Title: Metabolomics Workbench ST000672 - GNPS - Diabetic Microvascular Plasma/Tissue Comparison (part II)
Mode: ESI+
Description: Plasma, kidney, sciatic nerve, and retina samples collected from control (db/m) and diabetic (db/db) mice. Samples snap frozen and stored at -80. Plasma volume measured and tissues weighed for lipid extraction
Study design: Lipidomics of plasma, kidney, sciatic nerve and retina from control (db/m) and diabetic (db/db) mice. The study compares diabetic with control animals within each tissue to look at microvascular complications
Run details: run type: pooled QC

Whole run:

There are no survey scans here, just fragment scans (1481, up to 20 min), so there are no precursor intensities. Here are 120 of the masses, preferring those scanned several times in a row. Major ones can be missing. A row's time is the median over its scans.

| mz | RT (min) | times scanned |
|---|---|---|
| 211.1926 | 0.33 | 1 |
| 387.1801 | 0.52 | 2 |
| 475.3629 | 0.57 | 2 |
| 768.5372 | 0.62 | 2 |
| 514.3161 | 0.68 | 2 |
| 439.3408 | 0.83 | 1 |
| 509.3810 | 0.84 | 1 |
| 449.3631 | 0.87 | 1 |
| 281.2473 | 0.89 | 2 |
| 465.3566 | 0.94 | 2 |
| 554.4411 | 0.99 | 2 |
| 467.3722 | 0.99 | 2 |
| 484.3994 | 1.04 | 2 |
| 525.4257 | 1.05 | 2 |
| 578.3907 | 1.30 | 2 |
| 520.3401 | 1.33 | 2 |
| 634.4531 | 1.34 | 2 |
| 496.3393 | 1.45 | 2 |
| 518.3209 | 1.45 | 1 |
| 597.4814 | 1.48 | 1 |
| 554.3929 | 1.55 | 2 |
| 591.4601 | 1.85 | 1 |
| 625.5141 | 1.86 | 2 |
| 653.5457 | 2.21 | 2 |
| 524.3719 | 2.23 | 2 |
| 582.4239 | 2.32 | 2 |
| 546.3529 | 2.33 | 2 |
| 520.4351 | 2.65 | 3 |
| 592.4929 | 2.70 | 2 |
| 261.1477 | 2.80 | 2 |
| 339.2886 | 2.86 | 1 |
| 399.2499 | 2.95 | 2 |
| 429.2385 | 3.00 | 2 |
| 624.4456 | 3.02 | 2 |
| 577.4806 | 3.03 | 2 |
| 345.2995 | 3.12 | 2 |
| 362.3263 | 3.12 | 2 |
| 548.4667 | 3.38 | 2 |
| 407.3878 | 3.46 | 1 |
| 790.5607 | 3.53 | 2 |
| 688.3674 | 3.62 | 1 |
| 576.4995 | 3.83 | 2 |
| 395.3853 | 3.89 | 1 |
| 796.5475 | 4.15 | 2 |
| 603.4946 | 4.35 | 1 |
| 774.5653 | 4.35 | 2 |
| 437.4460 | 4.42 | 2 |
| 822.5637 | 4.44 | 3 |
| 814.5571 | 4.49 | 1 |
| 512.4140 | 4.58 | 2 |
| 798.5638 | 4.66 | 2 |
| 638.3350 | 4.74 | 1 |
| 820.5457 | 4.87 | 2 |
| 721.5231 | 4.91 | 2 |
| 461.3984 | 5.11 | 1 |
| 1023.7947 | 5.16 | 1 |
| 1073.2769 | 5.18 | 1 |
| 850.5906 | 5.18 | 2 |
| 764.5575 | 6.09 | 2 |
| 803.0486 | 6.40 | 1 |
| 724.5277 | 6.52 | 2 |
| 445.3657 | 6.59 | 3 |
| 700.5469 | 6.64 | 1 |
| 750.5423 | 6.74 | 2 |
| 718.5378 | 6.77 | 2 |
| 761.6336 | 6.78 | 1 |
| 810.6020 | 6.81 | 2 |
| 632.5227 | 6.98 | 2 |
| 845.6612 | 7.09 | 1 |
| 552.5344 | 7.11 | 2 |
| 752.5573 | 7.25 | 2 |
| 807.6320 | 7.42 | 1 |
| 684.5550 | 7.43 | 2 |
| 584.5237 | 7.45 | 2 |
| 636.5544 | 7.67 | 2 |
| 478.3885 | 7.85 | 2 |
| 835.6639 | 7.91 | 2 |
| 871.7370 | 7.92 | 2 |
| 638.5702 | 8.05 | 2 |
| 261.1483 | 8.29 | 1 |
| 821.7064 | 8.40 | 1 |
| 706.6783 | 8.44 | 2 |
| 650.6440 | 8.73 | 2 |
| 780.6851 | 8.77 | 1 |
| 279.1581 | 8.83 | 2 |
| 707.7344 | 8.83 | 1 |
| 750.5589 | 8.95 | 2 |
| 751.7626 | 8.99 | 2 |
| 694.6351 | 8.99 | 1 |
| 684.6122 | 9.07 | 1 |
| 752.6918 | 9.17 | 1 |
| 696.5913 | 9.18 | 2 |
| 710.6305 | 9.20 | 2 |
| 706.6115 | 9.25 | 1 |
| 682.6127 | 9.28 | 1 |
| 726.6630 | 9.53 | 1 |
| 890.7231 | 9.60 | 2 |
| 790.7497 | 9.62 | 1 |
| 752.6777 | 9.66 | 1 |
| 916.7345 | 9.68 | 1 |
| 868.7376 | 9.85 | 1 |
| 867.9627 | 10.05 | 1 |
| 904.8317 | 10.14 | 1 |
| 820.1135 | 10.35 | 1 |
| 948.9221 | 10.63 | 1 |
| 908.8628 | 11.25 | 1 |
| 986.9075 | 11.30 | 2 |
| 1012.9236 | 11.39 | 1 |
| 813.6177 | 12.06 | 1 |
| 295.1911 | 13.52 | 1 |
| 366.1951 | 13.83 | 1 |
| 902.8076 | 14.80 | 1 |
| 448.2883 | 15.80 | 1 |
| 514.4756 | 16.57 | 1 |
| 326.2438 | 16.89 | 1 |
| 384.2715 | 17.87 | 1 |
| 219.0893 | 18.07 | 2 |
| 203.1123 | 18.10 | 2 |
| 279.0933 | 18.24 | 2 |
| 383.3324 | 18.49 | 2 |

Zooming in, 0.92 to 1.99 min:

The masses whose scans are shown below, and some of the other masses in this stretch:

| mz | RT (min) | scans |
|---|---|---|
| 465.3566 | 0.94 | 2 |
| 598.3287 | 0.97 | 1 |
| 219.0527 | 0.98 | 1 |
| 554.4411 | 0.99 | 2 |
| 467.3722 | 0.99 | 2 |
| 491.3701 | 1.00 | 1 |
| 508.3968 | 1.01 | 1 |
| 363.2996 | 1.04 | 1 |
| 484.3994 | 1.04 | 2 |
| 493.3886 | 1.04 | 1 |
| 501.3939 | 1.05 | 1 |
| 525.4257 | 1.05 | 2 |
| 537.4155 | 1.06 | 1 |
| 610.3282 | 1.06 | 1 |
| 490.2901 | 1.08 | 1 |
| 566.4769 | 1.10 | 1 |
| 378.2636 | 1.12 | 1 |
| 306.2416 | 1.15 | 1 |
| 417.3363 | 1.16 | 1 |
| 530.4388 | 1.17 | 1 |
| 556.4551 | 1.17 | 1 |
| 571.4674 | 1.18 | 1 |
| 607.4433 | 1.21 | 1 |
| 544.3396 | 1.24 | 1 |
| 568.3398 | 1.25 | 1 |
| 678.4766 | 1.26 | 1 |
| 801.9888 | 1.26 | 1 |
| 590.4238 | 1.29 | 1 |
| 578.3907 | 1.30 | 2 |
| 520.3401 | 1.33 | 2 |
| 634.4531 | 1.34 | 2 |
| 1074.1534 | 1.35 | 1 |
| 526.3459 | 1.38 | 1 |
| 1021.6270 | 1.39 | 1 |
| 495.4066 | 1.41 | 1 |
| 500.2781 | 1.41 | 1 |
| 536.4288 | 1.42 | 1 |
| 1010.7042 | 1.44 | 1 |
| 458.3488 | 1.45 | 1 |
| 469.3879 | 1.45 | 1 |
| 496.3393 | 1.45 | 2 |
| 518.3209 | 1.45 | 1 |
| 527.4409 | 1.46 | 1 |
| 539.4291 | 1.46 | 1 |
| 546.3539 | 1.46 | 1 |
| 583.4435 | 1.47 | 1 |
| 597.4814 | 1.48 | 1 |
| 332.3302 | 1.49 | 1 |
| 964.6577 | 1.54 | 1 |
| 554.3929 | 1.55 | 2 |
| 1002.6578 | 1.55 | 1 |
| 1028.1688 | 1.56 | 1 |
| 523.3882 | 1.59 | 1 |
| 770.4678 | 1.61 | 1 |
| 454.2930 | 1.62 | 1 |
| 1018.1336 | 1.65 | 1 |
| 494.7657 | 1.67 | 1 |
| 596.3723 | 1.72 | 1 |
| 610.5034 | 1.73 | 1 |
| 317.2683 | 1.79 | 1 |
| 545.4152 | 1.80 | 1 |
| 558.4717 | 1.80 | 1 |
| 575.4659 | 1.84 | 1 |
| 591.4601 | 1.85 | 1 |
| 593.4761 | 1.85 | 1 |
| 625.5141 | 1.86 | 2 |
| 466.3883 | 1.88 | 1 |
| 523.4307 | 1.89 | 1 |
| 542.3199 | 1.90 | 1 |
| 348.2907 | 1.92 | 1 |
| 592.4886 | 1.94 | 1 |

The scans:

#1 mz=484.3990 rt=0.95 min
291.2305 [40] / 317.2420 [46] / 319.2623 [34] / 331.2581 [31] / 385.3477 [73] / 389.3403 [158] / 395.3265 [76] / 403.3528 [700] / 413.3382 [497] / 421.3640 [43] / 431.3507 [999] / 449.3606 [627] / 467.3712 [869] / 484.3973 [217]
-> Ion formula probably C28H54NO5+. Confidence 0.69.
Annotated peaks:
  m/z 484.3973 precursor
  m/z 467.3712 C28H51O5+ (loss of NH3)
  m/z 449.3606 C28H49O4+ (loss of H2O + NH3)
  m/z 431.3507 C28H47O3+ (loss of 2 H2O + NH3)
  m/z 389.3403 C26H45O2+
  m/z 385.3477 C27H45O+

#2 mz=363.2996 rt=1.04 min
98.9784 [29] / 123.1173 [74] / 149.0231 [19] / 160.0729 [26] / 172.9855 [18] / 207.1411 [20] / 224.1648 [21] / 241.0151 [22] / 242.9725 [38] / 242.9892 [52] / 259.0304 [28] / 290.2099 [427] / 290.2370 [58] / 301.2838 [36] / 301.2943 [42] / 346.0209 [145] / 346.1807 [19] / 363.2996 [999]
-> The ion is C22H39N2O2+. This scan alone may not settle the call.

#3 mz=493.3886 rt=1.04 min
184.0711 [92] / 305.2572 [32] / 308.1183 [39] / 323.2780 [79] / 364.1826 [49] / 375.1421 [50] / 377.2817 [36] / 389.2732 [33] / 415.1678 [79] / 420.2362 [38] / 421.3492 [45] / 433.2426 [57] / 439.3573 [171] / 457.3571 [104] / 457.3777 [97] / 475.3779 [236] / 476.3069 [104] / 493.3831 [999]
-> Neutral losses: H2O to 475.3779, 3 H2O to 439.3573. No confident formula. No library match.

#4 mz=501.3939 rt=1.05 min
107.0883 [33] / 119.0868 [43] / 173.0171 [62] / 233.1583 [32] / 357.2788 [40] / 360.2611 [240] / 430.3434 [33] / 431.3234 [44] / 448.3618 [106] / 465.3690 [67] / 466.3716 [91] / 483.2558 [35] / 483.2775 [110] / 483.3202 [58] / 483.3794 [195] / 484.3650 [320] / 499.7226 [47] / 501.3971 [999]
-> Ion formula probably C32H53O4+.

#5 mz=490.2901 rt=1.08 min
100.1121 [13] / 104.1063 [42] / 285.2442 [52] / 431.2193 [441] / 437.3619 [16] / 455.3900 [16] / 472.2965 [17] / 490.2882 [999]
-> [M+Na]+ of LPC 14:0, C22H46NO7P. Confidence 0.91.
Annotated peaks:
  m/z 490.2882 precursor
  m/z 431.2193 C19H37NaO7P+ (loss of C3H9N)
  m/z 285.2442 C17H33O3+
  m/z 104.1063 C5H14NO+

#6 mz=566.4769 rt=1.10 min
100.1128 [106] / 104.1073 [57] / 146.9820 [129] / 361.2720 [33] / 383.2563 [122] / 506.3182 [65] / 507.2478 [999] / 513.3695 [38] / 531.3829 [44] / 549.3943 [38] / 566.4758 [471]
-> Low-mass fragments fit 104.1073 C5H14NO+, 100.1128 C6H14N+. No confident formula. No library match.

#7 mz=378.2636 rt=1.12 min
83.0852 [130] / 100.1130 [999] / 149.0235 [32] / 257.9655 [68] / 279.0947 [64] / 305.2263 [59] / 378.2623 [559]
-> C22H36NO4+; most likely C22H35NO4 as [M+H]+. No structure assigned. Confidence 0.94.
Annotated peaks:
  m/z 378.2623 precursor
  m/z 100.1130 C6H14N+
  m/z 83.0852 C6H11+

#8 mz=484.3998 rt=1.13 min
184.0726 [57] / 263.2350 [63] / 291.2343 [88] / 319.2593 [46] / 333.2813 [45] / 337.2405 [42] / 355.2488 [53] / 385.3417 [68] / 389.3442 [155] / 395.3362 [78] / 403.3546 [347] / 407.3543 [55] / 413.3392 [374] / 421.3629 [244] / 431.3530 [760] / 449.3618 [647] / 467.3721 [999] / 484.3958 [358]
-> Ion formula probably C28H54NO5+. Confidence 0.69.
Annotated peaks:
  m/z 484.3958 precursor
  m/z 467.3721 C28H51O5+ (loss of NH3)
  m/z 449.3618 C28H49O4+ (loss of H2O + NH3)
  m/z 431.3530 C28H47O3+ (loss of 2 H2O + NH3)
  m/z 407.3543 C26H47O3+ (loss of C2H7NO2)
  m/z 389.3442 C26H45O2+
  m/z 355.2488 C20H35O5+

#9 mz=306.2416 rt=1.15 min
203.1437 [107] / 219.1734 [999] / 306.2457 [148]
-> The ion is C19H32NO2+. Confidence 0.99. Likely class: Benzene and substituted derivatives.
Annotated peaks:
  m/z 306.2457 precursor
  m/z 219.1734 C15H23O+ (loss of C4H9NO)
  m/z 203.1437 C14H19O+

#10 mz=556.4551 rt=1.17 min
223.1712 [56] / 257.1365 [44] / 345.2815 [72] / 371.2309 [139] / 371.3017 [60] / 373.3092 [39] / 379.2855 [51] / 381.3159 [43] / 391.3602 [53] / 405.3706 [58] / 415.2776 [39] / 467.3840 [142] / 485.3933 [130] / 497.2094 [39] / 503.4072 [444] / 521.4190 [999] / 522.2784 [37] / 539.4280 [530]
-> Neutral losses: NH3 to 539.4280, H2O + NH3 to 521.4190. No confident formula. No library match.

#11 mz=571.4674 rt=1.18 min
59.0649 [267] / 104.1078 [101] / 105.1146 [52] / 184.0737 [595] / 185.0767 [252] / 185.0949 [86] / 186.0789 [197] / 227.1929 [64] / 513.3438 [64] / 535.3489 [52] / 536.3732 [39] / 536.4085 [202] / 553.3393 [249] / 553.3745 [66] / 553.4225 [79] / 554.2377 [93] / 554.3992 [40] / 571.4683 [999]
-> Low-mass fragments fit 105.1146 C3H13N4+, 104.1078 C5H14NO+. Often a marker: 104.1078 (choline); isomers are possible. No confident formula. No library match.

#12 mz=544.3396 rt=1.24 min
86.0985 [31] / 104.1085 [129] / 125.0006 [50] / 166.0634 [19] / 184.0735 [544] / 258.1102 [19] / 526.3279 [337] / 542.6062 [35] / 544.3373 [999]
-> [M+H]+ of LPC 20:4, C28H50NO7P (rule-based lipid annotation).
Annotated peaks:
  m/z 544.3373 precursor
  m/z 526.3279 C28H49NO6P+ (loss of H2O)
  m/z 184.0735 C5H15NO4P+
  m/z 125.0006 C2H6O4P+

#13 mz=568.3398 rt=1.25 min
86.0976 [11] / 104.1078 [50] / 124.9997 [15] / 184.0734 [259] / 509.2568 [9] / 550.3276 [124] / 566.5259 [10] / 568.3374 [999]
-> Fragments are those of a lysophosphatidylcholine. Mass fits LPC 22:6, C30H50NO7P, as [M+H]+.
Annotated peaks:
  m/z 568.3374 precursor
  m/z 550.3276 C30H49NO6P+ (loss of H2O)
  m/z 184.0734 C5H15NO4P+
  m/z 124.9997 C2H6O4P+
  m/z 104.1078 C5H14NO+
  m/z 86.0976 C5H12N+

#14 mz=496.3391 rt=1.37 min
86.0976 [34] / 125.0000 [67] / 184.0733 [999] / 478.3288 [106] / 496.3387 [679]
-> The ion is C24H51NO7P+. Confidence 0.99. Likely class: Glycerophospholipids.
Annotated peaks:
  m/z 496.3387 precursor
  m/z 478.3288 C24H49NO6P+ (loss of H2O)
  m/z 184.0733 C5H15NO4P+
  m/z 125.0000 C2H6O4P+

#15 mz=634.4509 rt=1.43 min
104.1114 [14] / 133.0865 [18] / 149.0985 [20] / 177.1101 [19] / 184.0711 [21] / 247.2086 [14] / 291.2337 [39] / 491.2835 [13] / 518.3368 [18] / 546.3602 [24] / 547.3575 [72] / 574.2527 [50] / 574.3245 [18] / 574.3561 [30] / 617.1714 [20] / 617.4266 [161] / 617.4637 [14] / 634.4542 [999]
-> The ion is C33H64NO10+. This scan alone may not settle the call.

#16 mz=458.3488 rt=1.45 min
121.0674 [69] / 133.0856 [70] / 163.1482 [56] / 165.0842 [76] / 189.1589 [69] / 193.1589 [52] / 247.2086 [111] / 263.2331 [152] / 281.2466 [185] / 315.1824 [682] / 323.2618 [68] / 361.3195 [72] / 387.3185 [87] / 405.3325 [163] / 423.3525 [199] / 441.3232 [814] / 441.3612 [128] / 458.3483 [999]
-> C25H48NO6+; most likely C25H44O6 as [M+NH4]+. No structure assigned. This scan alone may not settle the call. Confidence 0.77.
Annotated peaks:
  m/z 458.3483 precursor
  m/z 441.3232 C25H45O6+ (loss of NH3)
  m/z 315.1824 C16H27O6+
  m/z 281.2466 C18H33O2+
  m/z 193.1589 C13H21O+
  m/z 163.1482 C12H19+
Candidates for C25H44O6 [M+NH4]+, with the chance of each:
  CCCCCCC(C)(C)c1ccc(OCCOCCOCCOCCOCCO)cc1, p=36%
  CCCCCCCCCc1ccc(OCCOCCOCCOCCOCCO)cc1, p=4%
  CCC(C)CCC(CC)c1ccc(OCCOCCOCCOCCOCCO)cc1, p=3%
  CCCCCC(C)(CC)c1ccc(OCCOCCOCCOCCOCCO)cc1, p=3%
  something else, p=54%

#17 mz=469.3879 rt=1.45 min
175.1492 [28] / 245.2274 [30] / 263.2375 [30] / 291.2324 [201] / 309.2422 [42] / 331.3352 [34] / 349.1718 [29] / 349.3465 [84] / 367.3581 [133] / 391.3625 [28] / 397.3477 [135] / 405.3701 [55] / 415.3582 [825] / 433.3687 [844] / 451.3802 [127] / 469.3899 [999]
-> C28H53O5+; most likely C28H52O5 as [M+H]+. No structure assigned. Confidence 0.87.
Annotated peaks:
  m/z 469.3899 precursor
  m/z 451.3802 C28H51O4+ (loss of H2O)
  m/z 433.3687 C28H49O3+ (loss of 2 H2O)
  m/z 415.3582 C28H47O2+ (loss of 3 H2O)
  m/z 397.3477 C28H45O+
  m/z 367.3581 C24H47O2+
  m/z 349.3465 C24H45O+
  m/z 309.2422 C19H33O3+

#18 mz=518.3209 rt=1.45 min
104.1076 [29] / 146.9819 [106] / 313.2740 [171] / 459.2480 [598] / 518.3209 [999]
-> The ion is C24H50NNaO7P+. Confidence 1.00. Likely class: Glycerophospholipids.
Annotated peaks:
  m/z 518.3209 precursor
  m/z 459.2480 C21H41NaO7P+ (loss of C3H9N)
  m/z 313.2740 C19H37O3+
  m/z 146.9819 C2H5NaO4P+
  m/z 104.1076 C5H14NO+

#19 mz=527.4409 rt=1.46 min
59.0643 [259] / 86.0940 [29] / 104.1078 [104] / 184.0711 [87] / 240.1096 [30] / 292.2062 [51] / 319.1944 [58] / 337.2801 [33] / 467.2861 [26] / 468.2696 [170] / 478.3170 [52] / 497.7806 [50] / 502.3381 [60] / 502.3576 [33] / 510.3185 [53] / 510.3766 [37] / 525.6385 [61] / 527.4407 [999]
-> Low-mass fragments fit 104.1078 C5H14NO+. Often a marker: 104.1078 (choline); isomers are possible. No confident formula. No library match.

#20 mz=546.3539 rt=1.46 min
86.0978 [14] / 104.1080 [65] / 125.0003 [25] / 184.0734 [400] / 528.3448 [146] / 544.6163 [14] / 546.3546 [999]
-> Level 3: LPC 20:3 | C28H52NO7P | [M+H]+.
Annotated peaks:
  m/z 546.3546 precursor
  m/z 528.3448 C28H51NO6P+ (loss of H2O)
  m/z 184.0734 C5H15NO4P+
  m/z 125.0003 C2H6O4P+
  m/z 104.1080 C5H14NO+

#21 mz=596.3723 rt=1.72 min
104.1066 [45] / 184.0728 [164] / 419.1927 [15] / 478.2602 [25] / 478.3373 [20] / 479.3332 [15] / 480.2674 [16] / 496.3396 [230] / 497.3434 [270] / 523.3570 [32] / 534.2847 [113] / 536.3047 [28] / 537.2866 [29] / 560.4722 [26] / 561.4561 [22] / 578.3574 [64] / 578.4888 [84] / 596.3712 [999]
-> lysophosphatidylcholine; LPC 24:6; C32H54NO7P; [M+H]+.
Annotated peaks:
  m/z 596.3712 precursor
  m/z 523.3570 C30H52O5P+ (loss of C2H3NO2)
  m/z 496.3396 C24H51NO7P+
  m/z 480.2674 C29H39NO3P+
  m/z 184.0728 C5H15NO4P+
  m/z 104.1066 C5H14NO+

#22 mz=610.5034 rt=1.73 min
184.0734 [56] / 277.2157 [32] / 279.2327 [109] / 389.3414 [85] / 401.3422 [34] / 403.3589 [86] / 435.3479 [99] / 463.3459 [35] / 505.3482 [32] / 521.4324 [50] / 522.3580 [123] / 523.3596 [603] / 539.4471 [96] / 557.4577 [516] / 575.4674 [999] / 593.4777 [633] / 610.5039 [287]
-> C36H68NO6+; most likely C36H64O6 as [M+NH4]+. No structure assigned. Confidence 0.95.
Annotated peaks:
  m/z 610.5039 precursor
  m/z 593.4777 C36H65O6+ (loss of NH3)
  m/z 575.4674 C36H63O5+ (loss of H2O + NH3)
  m/z 557.4577 C36H61O4+ (loss of 2 H2O + NH3)
  m/z 539.4471 C36H59O3+
  m/z 435.3479 C27H47O4+
  m/z 403.3589 C27H47O2+
  m/z 389.3414 C26H45O2+
  m/z 279.2327 C18H31O2+

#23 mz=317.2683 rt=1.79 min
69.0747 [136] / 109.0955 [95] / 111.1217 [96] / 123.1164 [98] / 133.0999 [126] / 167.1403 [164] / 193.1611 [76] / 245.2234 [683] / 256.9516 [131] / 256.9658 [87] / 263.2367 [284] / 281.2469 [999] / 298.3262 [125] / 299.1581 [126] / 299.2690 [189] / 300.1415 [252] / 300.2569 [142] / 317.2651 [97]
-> C18H37O4+; most likely C18H36O4 as [M+H]+. No structure assigned.

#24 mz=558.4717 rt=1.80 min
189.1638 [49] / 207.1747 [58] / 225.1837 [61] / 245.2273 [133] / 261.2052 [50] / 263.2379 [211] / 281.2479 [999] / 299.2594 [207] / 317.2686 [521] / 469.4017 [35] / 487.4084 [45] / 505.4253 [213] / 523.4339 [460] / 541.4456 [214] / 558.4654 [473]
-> Ion formula probably C32H64NO6+. Confidence 0.89.
Annotated peaks:
  m/z 541.4456 C32H61O6+ (loss of NH3)
  m/z 523.4339 C32H59O5+ (loss of H2O + NH3)
  m/z 505.4253 C32H57O4+ (loss of 2 H2O + NH3)
  m/z 317.2686 C18H37O4+
  m/z 299.2594 C18H35O3+
  m/z 281.2479 C18H33O2+
  m/z 263.2379 C18H31O+
  m/z 261.2052 C14H29O4+
  m/z 245.2273 C18H29+
  m/z 207.1747 C14H23O+
  m/z 189.1638 C14H21+

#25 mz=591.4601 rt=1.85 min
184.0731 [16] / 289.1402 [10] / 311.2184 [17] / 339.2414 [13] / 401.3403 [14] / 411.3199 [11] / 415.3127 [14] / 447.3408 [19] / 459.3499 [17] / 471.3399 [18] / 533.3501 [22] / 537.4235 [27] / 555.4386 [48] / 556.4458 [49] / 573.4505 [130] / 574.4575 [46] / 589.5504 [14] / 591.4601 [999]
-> Ion formula probably C36H63O6+. Confidence 0.80.
Annotated peaks:
  m/z 591.4601 precursor
  m/z 574.4575 C36H62O5+•
  m/z 573.4505 C36H61O5+ (loss of H2O)
  m/z 555.4386 C36H59O4+ (loss of 2 H2O)
  m/z 459.3499 C29H47O4+
  m/z 401.3403 C27H45O2+

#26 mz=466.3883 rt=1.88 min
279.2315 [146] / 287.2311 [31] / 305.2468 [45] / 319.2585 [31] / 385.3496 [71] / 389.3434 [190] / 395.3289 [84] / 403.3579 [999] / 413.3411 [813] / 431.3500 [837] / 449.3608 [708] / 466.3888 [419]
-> The ion is C28H52NO4+. Confidence 1.00.
Annotated peaks:
  m/z 466.3888 precursor
  m/z 449.3608 C28H49O4+ (loss of NH3)
  m/z 431.3500 C28H47O3+ (loss of H2O + NH3)
  m/z 413.3411 C28H45O2+ (loss of 2 H2O + NH3)
  m/z 403.3579 C27H47O2+ (loss of CH5NO2)
  m/z 389.3434 C26H45O2+ (loss of C2H7NO2)
  m/z 385.3496 C27H45O+
  m/z 305.2468 C20H33O2+
  m/z 279.2315 C18H31O2+

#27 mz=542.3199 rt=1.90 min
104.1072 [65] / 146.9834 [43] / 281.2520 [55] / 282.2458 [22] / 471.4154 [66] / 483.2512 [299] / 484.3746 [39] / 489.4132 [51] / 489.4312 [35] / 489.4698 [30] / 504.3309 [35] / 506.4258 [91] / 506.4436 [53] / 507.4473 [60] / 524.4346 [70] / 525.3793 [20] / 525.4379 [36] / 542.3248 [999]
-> Tentatively the lipid LPC 18:2 (C26H50NO7P, [M+Na]+).

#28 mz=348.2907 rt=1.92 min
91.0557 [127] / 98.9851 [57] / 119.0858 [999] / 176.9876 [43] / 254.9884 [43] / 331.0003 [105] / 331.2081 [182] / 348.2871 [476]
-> Ion formula probably C22H38NO2+. This scan alone may not settle the call. Confidence 0.82.
Annotated peaks:
  m/z 348.2871 precursor
  m/z 119.0858 C9H11+

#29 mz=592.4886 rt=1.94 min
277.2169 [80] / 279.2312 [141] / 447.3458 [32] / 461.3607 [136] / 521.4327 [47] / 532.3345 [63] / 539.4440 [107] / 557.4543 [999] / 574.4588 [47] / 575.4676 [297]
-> Neutral losses: H2O + NH3 to 557.4543. Candidate ion formulas, none certain: C36H66NO5+, score 0.29. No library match.

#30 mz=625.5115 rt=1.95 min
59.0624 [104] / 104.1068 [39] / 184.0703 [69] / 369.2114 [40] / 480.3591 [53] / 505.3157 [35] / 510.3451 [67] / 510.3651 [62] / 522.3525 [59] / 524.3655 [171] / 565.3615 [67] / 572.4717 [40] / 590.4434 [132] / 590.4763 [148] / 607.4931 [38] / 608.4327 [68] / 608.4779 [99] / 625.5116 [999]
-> Neutral losses: H2O + NH3 to 590.4763. Low-mass fragments fit 104.1068 C5H14NO+. Often a marker: 104.1068 (choline); isomers are possible. No confident formula. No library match.

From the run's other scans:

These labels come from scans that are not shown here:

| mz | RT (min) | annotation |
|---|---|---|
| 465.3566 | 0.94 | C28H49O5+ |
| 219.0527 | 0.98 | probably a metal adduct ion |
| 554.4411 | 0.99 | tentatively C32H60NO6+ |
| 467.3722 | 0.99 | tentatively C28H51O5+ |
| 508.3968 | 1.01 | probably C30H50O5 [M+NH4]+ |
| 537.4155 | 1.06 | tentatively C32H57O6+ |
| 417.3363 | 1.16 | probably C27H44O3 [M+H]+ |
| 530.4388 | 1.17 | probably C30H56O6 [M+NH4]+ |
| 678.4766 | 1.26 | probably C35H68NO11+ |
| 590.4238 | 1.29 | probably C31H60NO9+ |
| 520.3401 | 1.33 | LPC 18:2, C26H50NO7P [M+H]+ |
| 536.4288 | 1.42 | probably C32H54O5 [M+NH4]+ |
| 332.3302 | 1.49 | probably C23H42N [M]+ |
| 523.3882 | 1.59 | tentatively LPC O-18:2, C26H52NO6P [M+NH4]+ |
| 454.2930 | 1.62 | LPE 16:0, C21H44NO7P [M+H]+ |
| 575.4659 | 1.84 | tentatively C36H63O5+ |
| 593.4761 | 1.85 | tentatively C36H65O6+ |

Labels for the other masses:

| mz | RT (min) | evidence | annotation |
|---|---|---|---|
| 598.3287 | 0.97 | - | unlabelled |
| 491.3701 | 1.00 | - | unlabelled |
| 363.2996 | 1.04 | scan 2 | probably C22H39N2O2+ |
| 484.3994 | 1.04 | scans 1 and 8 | tentatively C28H54NO5+ |
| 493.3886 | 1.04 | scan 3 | unlabelled |
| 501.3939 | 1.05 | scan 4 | tentatively C32H53O4+ |
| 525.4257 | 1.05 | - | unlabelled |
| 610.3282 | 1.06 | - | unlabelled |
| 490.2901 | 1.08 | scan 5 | LPC 14:0, C22H46NO7P [M+Na]+ |
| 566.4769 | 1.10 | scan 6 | unlabelled |
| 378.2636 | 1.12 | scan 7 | probably C22H35NO4 [M+H]+ |
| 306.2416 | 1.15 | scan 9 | C19H32NO2+ |
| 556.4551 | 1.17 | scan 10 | unlabelled |
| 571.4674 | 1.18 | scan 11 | unlabelled |
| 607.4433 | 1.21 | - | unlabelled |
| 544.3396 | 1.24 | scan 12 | LPC 20:4, C28H50NO7P [M+H]+ |
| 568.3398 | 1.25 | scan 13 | LPC 22:6, C30H50NO7P [M+H]+ |
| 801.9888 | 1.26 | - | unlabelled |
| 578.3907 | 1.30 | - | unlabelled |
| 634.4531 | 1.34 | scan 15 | probably C33H64NO10+ |
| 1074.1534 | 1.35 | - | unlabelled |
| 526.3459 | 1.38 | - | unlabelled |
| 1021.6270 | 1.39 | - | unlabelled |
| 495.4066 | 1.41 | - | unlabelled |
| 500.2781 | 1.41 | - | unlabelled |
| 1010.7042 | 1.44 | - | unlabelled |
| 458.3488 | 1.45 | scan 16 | probably C25H44O6 [M+NH4]+ |
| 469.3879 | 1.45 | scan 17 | probably C28H52O5 [M+H]+ |
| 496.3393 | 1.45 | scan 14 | C24H51NO7P+ |
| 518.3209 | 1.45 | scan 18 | C24H50NNaO7P+ |
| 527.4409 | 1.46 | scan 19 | unlabelled |
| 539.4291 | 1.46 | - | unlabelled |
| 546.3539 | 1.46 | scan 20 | LPC 20:3, C28H52NO7P [M+H]+ |
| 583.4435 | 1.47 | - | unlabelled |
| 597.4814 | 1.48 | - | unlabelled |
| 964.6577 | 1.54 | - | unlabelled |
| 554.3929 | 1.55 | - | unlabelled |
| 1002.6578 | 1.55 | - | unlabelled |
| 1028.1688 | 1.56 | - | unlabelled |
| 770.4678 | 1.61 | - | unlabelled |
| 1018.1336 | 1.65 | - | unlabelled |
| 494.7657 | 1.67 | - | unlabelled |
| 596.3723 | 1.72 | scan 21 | LPC 24:6, C32H54NO7P [M+H]+ |
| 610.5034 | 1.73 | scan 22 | probably C36H64O6 [M+NH4]+ |
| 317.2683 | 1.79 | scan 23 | probably C18H36O4 [M+H]+ |
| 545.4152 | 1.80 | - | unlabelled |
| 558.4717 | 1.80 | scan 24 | tentatively C32H64NO6+ |
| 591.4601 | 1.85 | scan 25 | tentatively C36H63O6+ |
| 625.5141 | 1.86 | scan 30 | unlabelled |
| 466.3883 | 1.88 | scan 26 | C28H52NO4+ |
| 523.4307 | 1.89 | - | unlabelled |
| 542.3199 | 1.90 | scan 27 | tentatively LPC 18:2, C26H50NO7P [M+Na]+ |
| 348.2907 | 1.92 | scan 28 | tentatively C22H38NO2+ |
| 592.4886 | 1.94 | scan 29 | unlabelled |